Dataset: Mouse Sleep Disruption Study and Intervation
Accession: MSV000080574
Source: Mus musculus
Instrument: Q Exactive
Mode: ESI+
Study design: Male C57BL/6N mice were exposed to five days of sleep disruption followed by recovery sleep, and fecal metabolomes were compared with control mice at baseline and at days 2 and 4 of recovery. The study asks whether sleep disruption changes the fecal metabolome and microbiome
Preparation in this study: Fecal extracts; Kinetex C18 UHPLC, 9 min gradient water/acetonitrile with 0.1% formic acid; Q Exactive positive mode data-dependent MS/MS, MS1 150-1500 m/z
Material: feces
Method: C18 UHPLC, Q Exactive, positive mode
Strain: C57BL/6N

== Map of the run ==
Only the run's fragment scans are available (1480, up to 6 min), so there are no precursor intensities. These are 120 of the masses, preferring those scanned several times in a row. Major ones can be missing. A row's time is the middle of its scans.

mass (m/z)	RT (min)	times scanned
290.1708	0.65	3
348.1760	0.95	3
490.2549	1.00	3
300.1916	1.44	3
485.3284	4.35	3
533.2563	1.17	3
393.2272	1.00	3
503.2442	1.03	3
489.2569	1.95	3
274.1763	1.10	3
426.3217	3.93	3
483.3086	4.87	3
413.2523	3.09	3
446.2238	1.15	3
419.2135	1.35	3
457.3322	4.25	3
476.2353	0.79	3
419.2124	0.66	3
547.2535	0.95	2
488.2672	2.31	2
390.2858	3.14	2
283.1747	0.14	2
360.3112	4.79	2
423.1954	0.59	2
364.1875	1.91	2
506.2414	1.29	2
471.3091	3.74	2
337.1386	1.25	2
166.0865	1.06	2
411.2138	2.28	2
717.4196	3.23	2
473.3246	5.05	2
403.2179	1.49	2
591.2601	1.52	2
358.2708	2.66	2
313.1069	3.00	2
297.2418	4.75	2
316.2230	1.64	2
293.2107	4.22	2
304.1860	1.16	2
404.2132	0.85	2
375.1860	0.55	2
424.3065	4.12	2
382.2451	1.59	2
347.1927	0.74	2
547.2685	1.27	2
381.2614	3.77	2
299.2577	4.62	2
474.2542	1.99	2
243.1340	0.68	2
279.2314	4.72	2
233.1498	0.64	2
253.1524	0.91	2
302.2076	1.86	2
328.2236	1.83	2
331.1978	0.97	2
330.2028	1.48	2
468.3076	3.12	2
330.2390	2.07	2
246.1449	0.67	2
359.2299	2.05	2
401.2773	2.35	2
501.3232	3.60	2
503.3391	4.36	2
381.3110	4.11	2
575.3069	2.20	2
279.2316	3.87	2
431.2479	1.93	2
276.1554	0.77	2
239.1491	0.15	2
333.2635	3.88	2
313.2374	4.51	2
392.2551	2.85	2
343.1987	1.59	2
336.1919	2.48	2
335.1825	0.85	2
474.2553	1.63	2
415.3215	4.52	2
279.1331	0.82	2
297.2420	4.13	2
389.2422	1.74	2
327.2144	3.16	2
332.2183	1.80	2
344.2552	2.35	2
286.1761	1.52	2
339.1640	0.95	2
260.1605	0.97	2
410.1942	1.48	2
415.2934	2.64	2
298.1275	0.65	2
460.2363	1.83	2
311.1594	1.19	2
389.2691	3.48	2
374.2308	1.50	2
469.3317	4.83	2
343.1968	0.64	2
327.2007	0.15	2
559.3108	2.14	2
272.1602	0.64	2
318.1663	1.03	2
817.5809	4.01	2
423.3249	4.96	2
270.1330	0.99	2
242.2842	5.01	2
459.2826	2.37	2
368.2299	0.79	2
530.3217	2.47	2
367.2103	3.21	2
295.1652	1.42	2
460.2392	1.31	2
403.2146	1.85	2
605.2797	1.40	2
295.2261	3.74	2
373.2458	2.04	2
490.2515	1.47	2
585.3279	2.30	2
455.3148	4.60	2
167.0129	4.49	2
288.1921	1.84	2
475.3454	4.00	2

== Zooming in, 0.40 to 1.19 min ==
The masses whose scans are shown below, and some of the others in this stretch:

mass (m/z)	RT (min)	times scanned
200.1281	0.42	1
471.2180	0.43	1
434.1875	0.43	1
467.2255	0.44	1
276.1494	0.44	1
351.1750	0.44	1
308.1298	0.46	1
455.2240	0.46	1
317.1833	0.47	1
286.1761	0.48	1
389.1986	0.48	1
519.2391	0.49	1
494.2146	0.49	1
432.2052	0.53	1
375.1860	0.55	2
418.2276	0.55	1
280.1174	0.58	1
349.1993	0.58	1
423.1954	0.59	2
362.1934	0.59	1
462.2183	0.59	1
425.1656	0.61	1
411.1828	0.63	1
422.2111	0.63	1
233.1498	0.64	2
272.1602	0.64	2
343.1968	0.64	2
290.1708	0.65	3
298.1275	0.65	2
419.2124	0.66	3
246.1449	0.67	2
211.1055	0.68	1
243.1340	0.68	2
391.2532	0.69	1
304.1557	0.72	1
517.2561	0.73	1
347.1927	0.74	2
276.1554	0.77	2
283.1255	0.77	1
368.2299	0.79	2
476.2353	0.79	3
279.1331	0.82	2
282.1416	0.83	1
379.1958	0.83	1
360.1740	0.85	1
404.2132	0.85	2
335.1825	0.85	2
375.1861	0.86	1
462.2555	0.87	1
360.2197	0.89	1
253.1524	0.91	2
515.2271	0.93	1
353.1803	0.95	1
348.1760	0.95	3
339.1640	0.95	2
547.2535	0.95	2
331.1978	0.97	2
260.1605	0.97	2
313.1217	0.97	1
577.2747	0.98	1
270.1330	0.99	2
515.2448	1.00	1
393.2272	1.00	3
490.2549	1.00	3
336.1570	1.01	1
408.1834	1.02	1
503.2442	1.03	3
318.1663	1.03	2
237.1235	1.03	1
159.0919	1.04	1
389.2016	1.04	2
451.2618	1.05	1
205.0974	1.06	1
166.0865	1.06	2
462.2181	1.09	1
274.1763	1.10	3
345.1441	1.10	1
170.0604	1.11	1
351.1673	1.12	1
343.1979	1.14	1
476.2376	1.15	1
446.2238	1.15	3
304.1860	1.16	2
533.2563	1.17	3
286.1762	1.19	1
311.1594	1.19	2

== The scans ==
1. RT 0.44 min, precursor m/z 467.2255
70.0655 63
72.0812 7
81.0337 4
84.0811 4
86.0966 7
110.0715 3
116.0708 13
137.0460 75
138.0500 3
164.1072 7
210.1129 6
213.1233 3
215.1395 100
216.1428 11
Best ion formula, uncertain: C19H35N2O11+. This ion alone may not settle the call.

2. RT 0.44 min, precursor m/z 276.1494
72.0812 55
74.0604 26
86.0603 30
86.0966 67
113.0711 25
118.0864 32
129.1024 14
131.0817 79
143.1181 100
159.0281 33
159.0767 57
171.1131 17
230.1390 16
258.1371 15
Small ions: 118.0864 C5H12NO2+, 86.0966 C5H12N+, 86.0603 C4H8NO+, 74.0604 C3H8NO+, 72.0812 C4H10N+. No formula scored well. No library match.

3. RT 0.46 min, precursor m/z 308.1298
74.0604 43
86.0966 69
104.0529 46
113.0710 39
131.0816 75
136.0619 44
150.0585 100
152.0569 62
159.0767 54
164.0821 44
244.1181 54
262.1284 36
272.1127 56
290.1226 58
Best ion formula, uncertain: C11H22N3O5S+. A better scan would help confirm this.

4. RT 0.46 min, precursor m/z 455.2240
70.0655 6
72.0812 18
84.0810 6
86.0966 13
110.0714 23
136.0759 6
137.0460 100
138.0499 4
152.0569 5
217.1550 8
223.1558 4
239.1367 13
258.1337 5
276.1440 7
Small ions: 86.0966 C5H12N+, 84.0810 C5H10N+, 72.0812 C4H10N+, 70.0655 C4H8N+. No formula scored well. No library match.

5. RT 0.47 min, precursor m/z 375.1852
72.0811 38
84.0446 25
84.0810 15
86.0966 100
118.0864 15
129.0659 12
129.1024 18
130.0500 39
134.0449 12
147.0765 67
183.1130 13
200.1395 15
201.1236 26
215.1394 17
[M+H]+ of C15H26N4O7; a weak lead is Leu-Asp-Gln, CC(C)CC(N)C(=O)NC(CC(=O)O)C(=O)NC(CCC(N)=O)C(=O)O or something close to it. Likely class: Polypeptides.
Possible structures for C15H26N4O7 [M+H]+ (probability):
Leu-Asp-Gln, CC(C)CC(N)C(=O)NC(CC(=O)O)C(=O)NC(CCC(N)=O)C(=O)O (0.16)
other (0.84)

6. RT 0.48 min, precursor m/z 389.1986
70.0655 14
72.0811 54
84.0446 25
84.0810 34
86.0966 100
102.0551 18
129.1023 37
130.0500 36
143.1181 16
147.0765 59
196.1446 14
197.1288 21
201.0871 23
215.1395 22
Small ions: 130.0500 C5H8NO3+, 86.0966 C5H12N+, 84.0810 C5H10N+, 84.0446 C4H6NO+, 72.0811 C4H10N+. No formula scored well. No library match.

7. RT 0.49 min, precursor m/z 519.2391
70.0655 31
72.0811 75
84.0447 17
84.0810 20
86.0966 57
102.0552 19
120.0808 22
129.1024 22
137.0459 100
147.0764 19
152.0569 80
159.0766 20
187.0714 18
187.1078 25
Small ions: 102.0552 C4H8NO2+, 86.0966 C5H12N+, 84.0810 C5H10N+, 72.0811 C4H10N+, 70.0655 C4H8N+. No formula scored well. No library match.

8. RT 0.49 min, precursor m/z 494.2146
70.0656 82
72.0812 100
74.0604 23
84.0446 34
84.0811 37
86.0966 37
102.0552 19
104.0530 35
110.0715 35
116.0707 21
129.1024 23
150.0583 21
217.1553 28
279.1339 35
Small ions: 86.0966 C5H12N+, 84.0811 C5H10N+, 84.0446 C4H6NO+, 72.0812 C4H10N+, 70.0656 C4H8N+. No formula scored well. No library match.

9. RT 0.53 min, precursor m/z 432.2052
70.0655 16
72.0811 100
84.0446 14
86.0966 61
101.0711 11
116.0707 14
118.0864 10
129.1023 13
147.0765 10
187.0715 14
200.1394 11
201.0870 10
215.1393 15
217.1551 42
Best ion formula, uncertain: C17H30N5O8+.

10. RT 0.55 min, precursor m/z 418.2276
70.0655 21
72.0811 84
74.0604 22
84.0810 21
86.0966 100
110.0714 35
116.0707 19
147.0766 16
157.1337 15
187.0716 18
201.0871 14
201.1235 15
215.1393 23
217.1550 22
Best ion formula, uncertain: C17H32N5O7+. A better scan would help confirm this.

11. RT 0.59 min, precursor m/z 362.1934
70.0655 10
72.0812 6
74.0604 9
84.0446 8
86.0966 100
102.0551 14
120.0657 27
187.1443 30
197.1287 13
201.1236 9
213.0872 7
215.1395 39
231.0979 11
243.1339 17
Likely formula C15H27N3O7 ([M+H]+, ion C15H28N3O7+). Likely class: Polypeptides.
Possible structures for C15H27N3O7 [M+H]+ (probability):
Leu-Glu-Thr, CC(C)CC(N)C(=O)NC(CCC(=O)O)C(=O)NC(C(=O)O)C(C)O (0.09)
Ile-Glu-Thr, CCC(C)C(N)C(=O)NC(CCC(=O)O)C(=O)NC(C(=O)O)C(C)O (0.05)
Leu-Thr-Glu, CC(C)CC(N)C(=O)NC(C(=O)NC(CCC(=O)O)C(=O)O)C(C)O (0.04)
other (0.82)

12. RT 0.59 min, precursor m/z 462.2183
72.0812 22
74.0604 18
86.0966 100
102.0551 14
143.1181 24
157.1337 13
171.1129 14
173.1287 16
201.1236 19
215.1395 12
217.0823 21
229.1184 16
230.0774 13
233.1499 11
Best ion formula, uncertain: C18H32N5O9+. A better scan would help confirm this.

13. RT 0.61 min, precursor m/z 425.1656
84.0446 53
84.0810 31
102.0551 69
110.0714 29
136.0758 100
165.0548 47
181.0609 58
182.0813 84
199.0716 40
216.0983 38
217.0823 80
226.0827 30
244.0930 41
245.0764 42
[M+H]+ of C18H24N4O8; a weak lead is Asn-Glu-Tyr, NC(=O)CC(N)C(=O)NC(CCC(=O)O)C(=O)NC(Cc1ccc(O)cc1)C(=O)O or something close to it.
Possible structures for C18H24N4O8 [M+H]+ (probability):
Asn-Glu-Tyr, NC(=O)CC(N)C(=O)NC(CCC(=O)O)C(=O)NC(Cc1ccc(O)cc1)C(=O)O (0.39)
other (0.61)

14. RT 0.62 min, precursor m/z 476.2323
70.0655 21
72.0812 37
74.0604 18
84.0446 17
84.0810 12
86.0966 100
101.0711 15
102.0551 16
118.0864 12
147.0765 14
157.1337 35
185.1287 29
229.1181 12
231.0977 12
Small ions: 86.0966 C5H12N+, 84.0446 C4H6NO+, 74.0604 C3H8NO+, 72.0812 C4H10N+, 70.0655 C4H8N+. No formula scored well. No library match.

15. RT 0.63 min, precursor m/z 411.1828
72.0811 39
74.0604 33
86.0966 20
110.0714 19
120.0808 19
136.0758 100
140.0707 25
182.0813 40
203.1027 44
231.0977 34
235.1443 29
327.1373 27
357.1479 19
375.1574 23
Small ions: 86.0966 C5H12N+, 74.0604 C3H8NO+, 72.0811 C4H10N+. No formula scored well. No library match.

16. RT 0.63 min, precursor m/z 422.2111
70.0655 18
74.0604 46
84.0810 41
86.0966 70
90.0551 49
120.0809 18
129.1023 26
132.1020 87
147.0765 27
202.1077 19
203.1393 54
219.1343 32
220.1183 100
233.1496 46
Small ions: 90.0551 C3H8NO2+, 86.0966 C5H12N+, 84.0810 C5H10N+, 74.0604 C3H8NO+, 70.0655 C4H8N+. No formula scored well. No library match.

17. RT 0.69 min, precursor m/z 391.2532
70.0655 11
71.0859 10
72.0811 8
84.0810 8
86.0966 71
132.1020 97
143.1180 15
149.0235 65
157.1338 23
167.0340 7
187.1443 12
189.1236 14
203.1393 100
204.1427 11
Small ions: 86.0966 C5H12N+, 84.0810 C5H10N+, 72.0811 C4H10N+, 71.0859 C5H11+, 70.0655 C4H8N+. No formula scored well. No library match.

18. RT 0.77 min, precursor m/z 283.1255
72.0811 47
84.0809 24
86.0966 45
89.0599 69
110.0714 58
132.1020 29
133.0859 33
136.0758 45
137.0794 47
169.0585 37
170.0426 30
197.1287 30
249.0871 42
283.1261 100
Likely formula C11H20N2O5 ([M+Na]+, ion C11H20N2NaO5+). Likely class: Carboxylic acids and derivatives. A better scan would help confirm this.

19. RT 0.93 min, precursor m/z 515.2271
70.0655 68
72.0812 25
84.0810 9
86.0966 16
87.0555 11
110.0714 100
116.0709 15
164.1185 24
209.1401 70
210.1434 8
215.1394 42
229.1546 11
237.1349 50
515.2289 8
Small ions: 116.0709 C5H10NO2+, 87.0555 C3H7N2O+, 86.0966 C5H12N+, 72.0812 C4H10N+, 70.0655 C4H8N+. No formula scored well. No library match.

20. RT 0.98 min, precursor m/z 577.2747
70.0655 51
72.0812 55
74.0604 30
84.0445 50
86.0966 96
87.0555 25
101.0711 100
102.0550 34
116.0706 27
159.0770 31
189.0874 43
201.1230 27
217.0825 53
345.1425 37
Small ions: 101.0711 C4H9N2O+, 86.0966 C5H12N+, 84.0445 C4H6NO+, 72.0812 C4H10N+, 70.0655 C4H8N+. No formula scored well. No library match.

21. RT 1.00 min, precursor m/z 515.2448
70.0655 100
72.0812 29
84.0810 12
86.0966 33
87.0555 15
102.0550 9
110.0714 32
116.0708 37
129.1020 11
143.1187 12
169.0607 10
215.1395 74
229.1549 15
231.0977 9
Small ions: 116.0708 C5H10NO2+, 87.0555 C3H7N2O+, 86.0966 C5H12N+, 72.0812 C4H10N+, 70.0655 C4H8N+. No formula scored well. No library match.

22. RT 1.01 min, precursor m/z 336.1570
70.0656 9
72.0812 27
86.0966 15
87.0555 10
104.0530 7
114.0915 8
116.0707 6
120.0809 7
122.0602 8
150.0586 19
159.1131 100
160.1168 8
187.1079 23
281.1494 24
Likely formula C16H21N3O5 ([M+H]+, ion C16H22N3O5+). Likely class: Carboxylic acids and derivatives. A better scan would help confirm this.
Possible structures for C16H21N3O5 [M+H]+ (probability):
Gly-Tyr-Pro, NCC(=O)NC(Cc1ccc(O)cc1)C(=O)N1CCCC1C(=O)O (0.39)
other (0.61)

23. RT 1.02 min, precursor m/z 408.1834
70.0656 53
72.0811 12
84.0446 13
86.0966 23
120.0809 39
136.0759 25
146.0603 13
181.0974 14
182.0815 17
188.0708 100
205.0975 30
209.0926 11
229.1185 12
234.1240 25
Small ions: 86.0966 C5H12N+, 84.0446 C4H6NO+, 72.0811 C4H10N+, 70.0656 C4H8N+. No formula scored well. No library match.

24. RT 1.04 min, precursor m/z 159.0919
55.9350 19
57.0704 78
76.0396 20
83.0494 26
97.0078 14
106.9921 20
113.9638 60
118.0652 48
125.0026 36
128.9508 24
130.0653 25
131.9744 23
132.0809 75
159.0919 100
Precursor loses HCN to 132.0809. Composition C10H11N2+; not identified further.

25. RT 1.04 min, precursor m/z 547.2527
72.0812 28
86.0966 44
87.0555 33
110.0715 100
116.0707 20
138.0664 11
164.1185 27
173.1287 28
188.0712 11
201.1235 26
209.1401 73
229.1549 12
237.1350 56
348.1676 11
Likely formula C25H34N6O8 ([M+H]+, ion C25H35N6O8+). A better scan would help confirm this.
Possible structures for C25H34N6O8 [M+H]+ (probability):
CC(C)C(NC(=O)C(N)Cc1cnc[nH]1)C(=O)NC(CCC(=O)O)C(=O)NC(Cc1ccc(O)cc1)C(=O)O (in silico) (0.11)
other (0.89)

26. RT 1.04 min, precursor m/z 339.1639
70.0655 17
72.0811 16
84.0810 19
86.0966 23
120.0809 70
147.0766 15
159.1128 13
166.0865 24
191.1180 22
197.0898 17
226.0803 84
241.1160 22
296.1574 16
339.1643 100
Precursor loses HNCO to 296.1574. Likely formula C13H24N4O5 ([M+Na]+, ion C13H24N4NaO5+).

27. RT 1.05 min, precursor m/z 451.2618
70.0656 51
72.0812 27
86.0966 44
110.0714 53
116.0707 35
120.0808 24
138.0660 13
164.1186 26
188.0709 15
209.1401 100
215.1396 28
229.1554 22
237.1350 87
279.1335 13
Small ions: 116.0707 C5H10NO2+, 86.0966 C5H12N+, 72.0812 C4H10N+, 70.0656 C4H8N+. No formula scored well. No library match.

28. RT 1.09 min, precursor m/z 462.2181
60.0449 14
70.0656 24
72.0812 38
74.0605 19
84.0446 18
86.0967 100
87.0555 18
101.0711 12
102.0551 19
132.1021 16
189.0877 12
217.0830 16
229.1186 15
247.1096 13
Small ions: 102.0551 C4H8NO2+, 86.0967 C5H12N+, 74.0605 C3H8NO+, 72.0812 C4H10N+, 70.0656 C4H8N+. No formula scored well. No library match.

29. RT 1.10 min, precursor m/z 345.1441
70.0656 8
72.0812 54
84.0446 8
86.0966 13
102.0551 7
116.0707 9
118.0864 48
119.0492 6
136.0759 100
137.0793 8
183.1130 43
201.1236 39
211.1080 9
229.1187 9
[M+H]+ of C18H20N2O5; a weak lead is Tyr-Tyr, NC(Cc1ccc(O)cc1)C(=O)NC(Cc1ccc(O)cc1)C(=O)O or something close to it. Likely class: Carboxylic acids and derivatives.

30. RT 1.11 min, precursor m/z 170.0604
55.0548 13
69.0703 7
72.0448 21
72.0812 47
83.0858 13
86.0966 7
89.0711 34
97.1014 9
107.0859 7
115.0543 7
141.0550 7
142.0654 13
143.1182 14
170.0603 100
Precursor loses CO to 142.0654. Best ion formula, uncertain: C11H8NO+. This ion alone may not settle the call.

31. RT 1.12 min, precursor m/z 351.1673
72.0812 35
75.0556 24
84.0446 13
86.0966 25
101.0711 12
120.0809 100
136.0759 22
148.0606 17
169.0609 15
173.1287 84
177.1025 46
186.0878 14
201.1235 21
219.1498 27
[M+H]+ of C16H22N4O5; a weak lead is Gly-Gln-Phe, NCC(=O)NC(CCC(N)=O)C(=O)NC(Cc1ccccc1)C(=O)O or something close to it. A better scan would help confirm this.
Possible structures for C16H22N4O5 [M+H]+ (probability):
Gly-Gln-Phe, NCC(=O)NC(CCC(N)=O)C(=O)NC(Cc1ccccc1)C(=O)O (0.33)
Gly-Phe-Gln, NCC(=O)NC(Cc1ccccc1)C(=O)NC(CCC(N)=O)C(=O)O (0.03)
other (0.64)

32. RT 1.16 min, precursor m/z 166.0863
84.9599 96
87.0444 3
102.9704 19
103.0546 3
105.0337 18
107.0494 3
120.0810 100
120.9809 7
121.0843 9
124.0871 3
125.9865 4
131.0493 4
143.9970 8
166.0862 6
[M+H]+ of C9H11NO2, probably Phenylalanine, NC(Cc1ccccc1)C(=O)O.
Possible structures for C9H11NO2 [M+H]+ (probability):
Phenylalanine, NC(Cc1ccccc1)C(=O)O (0.82)
other (0.18)

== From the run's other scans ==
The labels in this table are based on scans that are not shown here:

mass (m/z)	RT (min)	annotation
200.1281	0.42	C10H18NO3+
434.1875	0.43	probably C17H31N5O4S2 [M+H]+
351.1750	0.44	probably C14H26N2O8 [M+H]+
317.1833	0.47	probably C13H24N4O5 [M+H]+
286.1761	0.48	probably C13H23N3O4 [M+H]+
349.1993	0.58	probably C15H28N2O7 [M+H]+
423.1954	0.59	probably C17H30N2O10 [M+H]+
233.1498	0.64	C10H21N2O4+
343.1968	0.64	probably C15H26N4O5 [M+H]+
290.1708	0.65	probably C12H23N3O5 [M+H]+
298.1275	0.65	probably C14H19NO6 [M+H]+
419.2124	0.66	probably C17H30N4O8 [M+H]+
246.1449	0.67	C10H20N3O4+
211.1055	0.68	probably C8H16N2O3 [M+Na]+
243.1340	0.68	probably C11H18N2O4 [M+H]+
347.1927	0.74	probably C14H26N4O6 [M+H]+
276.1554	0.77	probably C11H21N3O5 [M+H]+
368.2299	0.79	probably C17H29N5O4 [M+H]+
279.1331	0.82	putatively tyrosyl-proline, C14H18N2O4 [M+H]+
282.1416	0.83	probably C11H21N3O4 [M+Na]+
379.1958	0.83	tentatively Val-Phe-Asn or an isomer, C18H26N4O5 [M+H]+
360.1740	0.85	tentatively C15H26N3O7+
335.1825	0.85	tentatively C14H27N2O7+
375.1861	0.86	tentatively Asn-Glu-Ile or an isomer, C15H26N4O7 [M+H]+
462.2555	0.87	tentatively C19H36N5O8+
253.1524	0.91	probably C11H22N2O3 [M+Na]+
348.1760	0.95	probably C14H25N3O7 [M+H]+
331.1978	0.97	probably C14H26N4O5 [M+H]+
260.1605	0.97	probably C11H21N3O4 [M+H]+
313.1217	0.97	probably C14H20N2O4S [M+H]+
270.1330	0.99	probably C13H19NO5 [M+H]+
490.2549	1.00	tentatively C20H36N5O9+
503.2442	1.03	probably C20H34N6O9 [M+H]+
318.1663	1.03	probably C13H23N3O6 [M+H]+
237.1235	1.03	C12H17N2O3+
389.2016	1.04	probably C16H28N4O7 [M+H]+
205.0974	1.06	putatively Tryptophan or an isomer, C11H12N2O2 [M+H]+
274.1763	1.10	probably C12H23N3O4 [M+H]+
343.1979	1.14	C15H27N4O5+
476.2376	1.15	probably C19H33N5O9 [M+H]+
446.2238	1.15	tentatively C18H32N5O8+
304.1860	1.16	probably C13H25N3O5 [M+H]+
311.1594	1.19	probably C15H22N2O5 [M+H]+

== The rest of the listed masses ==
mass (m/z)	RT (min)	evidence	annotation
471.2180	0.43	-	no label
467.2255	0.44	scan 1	tentatively C19H35N2O11+
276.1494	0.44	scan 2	no label
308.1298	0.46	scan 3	tentatively C11H22N3O5S+
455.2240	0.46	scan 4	no label
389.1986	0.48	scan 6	no label
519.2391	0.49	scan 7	no label
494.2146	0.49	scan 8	no label
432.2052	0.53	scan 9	tentatively C17H30N5O8+
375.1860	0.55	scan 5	tentatively Leu-Asp-Gln or an isomer, C15H26N4O7 [M+H]+
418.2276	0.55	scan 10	tentatively C17H32N5O7+
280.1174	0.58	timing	probably [M+H-H2O]+ of the molecule that gives 298.1275 (C14H19NO6)
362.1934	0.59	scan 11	probably C15H27N3O7 [M+H]+
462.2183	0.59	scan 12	tentatively C18H32N5O9+
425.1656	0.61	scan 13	tentatively Asn-Glu-Tyr or an isomer, C18H24N4O8 [M+H]+
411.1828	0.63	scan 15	no label
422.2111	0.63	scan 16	no label
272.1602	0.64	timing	probably [M+H-H2O]+ of the molecule that gives 290.1708 (C12H23N3O5)
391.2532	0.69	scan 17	no label
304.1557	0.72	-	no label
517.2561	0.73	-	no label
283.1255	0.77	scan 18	probably C11H20N2O5 [M+Na]+
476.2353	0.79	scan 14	no label
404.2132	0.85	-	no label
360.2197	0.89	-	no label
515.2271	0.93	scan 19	no label
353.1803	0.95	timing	probably [M+Na]+ of the molecule that gives 331.1978 (C14H26N4O5)
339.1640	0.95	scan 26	probably C13H24N4O5 [M+Na]+
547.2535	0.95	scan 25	probably C25H34N6O8 [M+H]+
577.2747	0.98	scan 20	no label
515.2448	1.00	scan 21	no label
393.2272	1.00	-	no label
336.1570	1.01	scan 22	probably C16H21N3O5 [M+H]+
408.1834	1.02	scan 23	no label
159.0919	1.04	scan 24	probably C10H11N2+
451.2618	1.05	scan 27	no label
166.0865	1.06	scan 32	likely Phenylalanine, C9H11NO2 [M+H]+
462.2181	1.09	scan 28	no label
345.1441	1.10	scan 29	tentatively Tyr-Tyr or an isomer, C18H20N2O5 [M+H]+
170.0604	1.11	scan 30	tentatively C11H8NO+
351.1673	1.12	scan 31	tentatively Gly-Gln-Phe or an isomer, C16H22N4O5 [M+H]+
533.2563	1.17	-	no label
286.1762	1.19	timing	probably [M+H-H2O]+ of the molecule that gives 304.1860 (C13H25N3O5)

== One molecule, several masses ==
- At 0.65 min, 2 masses probably come from one molecule, C12H23N3O5: 290.1708 [M+H]+ and 272.1602 [M+H-H2O]+.
- At 0.65 min, 2 masses probably come from one molecule, C14H19NO6: 298.1275 [M+H]+ and 280.1174 [M+H-H2O]+.
- At 0.97 min, 2 masses probably come from one molecule, C14H26N4O5: 331.1978 [M+H]+ and 353.1803 [M+Na]+.
- At 1.16 min, 2 masses probably come from one molecule, C13H25N3O5: 304.1860 [M+H]+ and 286.1762 [M+H-H2O]+.